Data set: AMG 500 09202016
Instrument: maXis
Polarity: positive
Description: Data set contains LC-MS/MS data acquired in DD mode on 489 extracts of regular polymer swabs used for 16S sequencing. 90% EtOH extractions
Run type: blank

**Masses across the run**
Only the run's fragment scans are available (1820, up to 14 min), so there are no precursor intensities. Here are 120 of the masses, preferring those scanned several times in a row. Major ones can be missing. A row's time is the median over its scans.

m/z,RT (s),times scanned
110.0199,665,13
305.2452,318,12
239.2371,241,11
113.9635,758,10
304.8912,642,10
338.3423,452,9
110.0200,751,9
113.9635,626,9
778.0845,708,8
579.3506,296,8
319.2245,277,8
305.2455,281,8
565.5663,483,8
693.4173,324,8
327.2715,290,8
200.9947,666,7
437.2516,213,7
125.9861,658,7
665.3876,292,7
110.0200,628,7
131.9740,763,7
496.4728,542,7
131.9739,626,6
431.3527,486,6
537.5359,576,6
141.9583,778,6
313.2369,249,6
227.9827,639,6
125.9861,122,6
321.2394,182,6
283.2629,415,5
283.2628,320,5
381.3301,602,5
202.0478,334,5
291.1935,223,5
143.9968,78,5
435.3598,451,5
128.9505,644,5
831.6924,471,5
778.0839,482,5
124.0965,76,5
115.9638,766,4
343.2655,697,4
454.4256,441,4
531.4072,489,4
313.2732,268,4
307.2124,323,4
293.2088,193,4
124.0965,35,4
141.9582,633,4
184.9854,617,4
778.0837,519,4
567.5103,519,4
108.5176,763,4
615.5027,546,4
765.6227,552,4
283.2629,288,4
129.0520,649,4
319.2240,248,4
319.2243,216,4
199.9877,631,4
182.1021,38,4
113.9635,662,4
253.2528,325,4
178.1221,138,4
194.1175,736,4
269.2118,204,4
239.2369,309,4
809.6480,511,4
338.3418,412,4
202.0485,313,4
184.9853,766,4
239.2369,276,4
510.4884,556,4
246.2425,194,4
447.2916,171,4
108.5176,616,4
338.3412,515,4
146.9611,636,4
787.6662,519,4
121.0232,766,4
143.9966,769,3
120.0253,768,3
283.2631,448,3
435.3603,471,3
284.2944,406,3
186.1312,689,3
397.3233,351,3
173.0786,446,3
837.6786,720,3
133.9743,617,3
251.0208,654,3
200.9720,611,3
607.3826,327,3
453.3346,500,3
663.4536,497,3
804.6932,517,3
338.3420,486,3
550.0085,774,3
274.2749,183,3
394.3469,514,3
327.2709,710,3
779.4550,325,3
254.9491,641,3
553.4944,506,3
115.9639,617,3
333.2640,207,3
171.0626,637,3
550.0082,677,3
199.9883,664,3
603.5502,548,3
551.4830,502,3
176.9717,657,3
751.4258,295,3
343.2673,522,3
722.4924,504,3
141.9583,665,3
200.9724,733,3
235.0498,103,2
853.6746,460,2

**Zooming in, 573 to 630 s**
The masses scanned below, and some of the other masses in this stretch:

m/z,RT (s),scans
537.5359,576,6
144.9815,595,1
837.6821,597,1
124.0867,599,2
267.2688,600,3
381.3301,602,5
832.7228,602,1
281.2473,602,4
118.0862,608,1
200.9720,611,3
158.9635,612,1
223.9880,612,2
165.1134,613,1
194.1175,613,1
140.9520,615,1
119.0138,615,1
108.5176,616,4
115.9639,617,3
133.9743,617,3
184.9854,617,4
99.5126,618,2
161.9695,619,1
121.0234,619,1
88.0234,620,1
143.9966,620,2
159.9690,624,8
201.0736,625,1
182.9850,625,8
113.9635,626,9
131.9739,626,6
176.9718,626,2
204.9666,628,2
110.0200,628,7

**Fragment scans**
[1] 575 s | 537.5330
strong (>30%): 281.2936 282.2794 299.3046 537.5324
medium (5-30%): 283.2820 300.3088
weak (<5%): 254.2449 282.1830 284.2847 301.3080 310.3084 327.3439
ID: [M+H]+ of C34H68N2O2; a weak lead is N-[2-(hexadecanoylamino)ethyl]hexadecanamide, CCCCCCCCCCCCCCCC(=O)NCCNC(=O)CCCCCCCCCCCCCCC or something close to it. Class: Fatty Acyls.

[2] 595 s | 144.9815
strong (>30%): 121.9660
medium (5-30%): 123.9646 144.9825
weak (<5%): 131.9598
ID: Reads as inorganic or metal-containing ion.

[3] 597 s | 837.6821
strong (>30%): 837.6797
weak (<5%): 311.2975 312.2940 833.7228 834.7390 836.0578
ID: Ion formula probably C48H94NaO9+. Another ion of the same compound would help confirm this.

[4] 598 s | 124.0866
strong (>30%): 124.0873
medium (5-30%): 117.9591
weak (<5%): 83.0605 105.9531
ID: Ion formula probably C6H10N3+.

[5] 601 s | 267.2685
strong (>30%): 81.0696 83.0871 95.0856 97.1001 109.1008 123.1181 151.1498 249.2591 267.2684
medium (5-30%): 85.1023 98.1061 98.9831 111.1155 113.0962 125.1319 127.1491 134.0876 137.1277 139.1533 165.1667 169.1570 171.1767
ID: Ion formula probably C18H35O+. May be an in-source fragment.

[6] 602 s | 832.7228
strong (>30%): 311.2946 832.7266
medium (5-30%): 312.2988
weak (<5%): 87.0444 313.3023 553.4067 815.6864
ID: [M+NH4]+ of C48H94O9; a weak lead is CCCCCCCCCCCCCCCCCC(=O)OCCOCCOCCOCCOCCOCCOC(=O)CCCCCCCCCCCCCCCCC or something close to it.
Possible structures for C48H94O9 [M+NH4]+ (probability):
- CCCCCCCCCCCCCCCCCC(=O)OCCOCCOCCOCCOCCOCCOC(=O)CCCCCCCCCCCCCCCCC (0.35)
- not listed (0.65)

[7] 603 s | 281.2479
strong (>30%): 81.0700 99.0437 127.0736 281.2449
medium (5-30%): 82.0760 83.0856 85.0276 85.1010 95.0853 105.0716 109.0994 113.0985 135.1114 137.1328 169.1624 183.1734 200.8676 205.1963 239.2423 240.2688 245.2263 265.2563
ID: The ion is C18H33O2+.

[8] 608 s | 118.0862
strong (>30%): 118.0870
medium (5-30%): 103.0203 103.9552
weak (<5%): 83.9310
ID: Ion formula probably C5H12NO2+.

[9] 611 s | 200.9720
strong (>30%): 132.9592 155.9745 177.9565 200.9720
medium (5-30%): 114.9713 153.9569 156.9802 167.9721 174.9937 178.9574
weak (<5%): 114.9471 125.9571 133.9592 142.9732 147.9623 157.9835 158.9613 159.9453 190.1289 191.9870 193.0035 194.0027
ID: Reads as inorganic or metal-containing ion.

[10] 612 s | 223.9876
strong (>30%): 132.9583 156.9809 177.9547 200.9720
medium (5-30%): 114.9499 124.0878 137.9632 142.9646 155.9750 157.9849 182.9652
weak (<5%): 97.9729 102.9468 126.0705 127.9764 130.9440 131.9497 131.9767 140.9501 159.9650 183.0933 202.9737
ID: Reads as inorganic or metal-containing ion.

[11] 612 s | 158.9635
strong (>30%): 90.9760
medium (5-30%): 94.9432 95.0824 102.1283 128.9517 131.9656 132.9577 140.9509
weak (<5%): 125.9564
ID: Reads as salt cluster ion. A better scan would help confirm this.

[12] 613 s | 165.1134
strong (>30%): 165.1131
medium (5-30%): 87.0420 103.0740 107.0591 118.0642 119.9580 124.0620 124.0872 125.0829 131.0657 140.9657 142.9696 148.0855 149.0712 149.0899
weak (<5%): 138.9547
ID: Assigned ions: 125.0829 C5H9N4+, 124.0872 C6H10N3+, 107.0591 C6H7N2+. Ion formula probably C8H13N4+.

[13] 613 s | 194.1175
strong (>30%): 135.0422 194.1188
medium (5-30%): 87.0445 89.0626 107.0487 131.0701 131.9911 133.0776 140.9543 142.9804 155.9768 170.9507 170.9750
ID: Fragment formulas: 107.0487 C7H7O+, 87.0445 C4H7O2+. The ion is C11H16NO2+. Much of the strong signal is not assigned to this ion.

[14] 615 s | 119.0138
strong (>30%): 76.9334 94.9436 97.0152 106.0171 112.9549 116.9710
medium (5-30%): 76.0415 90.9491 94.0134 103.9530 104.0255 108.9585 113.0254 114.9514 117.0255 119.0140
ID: Reads as inorganic or metal-containing ion.

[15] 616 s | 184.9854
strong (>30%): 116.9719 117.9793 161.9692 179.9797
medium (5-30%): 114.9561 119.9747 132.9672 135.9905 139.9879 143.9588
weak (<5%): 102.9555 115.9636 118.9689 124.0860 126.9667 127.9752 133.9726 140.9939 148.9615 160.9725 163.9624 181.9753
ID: Reads as inorganic or metal-containing ion.

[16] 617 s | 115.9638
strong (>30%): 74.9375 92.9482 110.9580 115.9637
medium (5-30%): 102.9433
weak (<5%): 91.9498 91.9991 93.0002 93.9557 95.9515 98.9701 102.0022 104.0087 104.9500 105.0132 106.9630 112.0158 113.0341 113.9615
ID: Reads as inorganic or metal-containing ion.

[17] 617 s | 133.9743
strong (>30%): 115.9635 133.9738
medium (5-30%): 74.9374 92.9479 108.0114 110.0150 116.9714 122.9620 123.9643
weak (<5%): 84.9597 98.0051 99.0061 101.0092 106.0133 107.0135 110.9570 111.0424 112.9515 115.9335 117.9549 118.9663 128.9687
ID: Reads as inorganic or metal-containing ion.

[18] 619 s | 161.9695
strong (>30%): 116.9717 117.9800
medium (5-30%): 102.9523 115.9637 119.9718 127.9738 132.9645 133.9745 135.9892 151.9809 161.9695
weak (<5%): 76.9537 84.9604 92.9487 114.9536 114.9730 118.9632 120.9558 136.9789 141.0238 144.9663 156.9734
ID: Reads as inorganic or metal-containing ion.

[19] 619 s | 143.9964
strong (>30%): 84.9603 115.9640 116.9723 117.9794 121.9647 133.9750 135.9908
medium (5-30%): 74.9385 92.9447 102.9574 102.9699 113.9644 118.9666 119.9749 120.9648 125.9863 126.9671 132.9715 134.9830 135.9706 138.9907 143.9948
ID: Reads as inorganic or metal-containing ion.

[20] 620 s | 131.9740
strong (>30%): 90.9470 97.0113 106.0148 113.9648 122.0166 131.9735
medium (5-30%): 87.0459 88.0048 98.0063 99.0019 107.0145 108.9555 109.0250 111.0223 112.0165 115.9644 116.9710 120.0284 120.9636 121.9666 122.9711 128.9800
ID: Probably not a sample metabolite as such: iron adduct ion, FeC2H6NO2+. A better scan would help confirm this.

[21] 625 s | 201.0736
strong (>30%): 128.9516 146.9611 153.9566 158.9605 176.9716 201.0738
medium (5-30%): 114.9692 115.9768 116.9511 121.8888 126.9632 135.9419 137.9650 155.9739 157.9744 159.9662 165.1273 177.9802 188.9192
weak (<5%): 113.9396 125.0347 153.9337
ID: Reads as inorganic or metal-containing ion.

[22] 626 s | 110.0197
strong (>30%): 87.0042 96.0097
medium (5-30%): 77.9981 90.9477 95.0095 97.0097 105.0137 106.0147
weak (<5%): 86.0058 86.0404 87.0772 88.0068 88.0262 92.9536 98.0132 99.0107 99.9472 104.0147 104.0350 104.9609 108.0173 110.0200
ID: Reads as inorganic or metal-containing ion. A better scan would help confirm this.

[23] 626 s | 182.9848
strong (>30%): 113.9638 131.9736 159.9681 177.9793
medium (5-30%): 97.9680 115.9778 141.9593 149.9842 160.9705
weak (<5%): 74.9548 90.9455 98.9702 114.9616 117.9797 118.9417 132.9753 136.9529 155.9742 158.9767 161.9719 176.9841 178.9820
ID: Reads as inorganic or metal-containing ion.

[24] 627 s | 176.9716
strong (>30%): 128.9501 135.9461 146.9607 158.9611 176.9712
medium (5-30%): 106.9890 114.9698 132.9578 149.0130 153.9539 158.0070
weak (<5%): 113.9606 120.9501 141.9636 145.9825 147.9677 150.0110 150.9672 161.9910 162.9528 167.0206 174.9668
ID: Ion formula probably CH7O6P2+.

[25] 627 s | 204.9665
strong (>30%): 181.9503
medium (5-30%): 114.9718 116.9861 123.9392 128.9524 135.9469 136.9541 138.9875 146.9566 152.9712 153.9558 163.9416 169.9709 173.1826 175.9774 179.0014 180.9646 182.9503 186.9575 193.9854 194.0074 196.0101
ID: Reads as inorganic or metal-containing ion. A better scan would help confirm this.

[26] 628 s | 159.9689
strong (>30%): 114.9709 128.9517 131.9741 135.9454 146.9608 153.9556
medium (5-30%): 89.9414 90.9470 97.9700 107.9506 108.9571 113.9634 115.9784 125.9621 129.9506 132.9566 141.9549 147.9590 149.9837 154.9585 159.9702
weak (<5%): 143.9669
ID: Reads as inorganic or metal-containing ion.

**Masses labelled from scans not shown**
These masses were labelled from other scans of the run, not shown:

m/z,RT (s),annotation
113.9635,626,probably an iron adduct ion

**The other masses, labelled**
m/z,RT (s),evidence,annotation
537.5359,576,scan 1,"tentatively N-[2-(hexadecanoylamino)ethyl]hexadecanamide or an isomer, C34H68N2O2 [M+H]+, usually a lab contaminant"
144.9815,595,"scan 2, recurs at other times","probably an inorganic or metal-containing ion (perhaps background, or a peak's tail)"
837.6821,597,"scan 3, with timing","probably [M+Na]+ of the molecule that gives 832.7228 (C48H94O9), usually a lab contaminant"
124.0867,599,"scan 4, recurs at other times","tentatively C6H10N3+ (perhaps background, or a peak's tail)"
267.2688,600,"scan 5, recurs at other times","tentatively C18H35O+ (perhaps background, or a peak's tail)"
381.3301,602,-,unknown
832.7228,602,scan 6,"tentatively CCCCCCCCCCCCCCCCCC(=O)OCCOCCOCCOCCOCCOCCOC(=O)CCCCCCCCCCCCCCCCC or an isomer, C48H94O9 [M+NH4]+, usually a lab contaminant"
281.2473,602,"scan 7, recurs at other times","probably C18H33O2+ (perhaps background, or a peak's tail)"
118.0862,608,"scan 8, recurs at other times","tentatively C5H12NO2+ (perhaps background, or a peak's tail)"
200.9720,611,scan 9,probably an inorganic or metal-containing ion
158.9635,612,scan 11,probably a salt cluster ion
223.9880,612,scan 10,probably an inorganic or metal-containing ion
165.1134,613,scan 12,tentatively C8H13N4+
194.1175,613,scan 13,probably C11H16NO2+ (the spectrum may be mixed)
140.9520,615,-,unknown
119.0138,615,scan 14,probably an inorganic or metal-containing ion
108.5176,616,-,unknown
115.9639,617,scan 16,probably an inorganic or metal-containing ion
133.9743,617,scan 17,probably an inorganic or metal-containing ion
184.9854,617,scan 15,probably an inorganic or metal-containing ion
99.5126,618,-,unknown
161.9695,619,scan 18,probably an inorganic or metal-containing ion
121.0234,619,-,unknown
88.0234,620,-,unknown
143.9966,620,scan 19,probably an inorganic or metal-containing ion
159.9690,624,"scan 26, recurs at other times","probably an inorganic or metal-containing ion (perhaps background, or a peak's tail)"
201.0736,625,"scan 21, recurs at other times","probably an inorganic or metal-containing ion (perhaps background, or a peak's tail)"
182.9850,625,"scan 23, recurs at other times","probably an inorganic or metal-containing ion (perhaps background, or a peak's tail)"
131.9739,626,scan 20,probably an iron adduct ion
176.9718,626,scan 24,tentatively CH7O6P2+
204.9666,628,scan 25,probably an inorganic or metal-containing ion
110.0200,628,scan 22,probably an inorganic or metal-containing ion

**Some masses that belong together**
- At 602 s, 2 masses probably come from one molecule, tentatively CCCCCCCCCCCCCCCCCC(=O)OCCOCCOCCOCCOCCOCCOC(=O)CCCCCCCCCCCCCCCCC or an isomer (C48H94O9), usually a lab contaminant: 832.7228 [M+NH4]+ and 837.6821 [M+Na]+.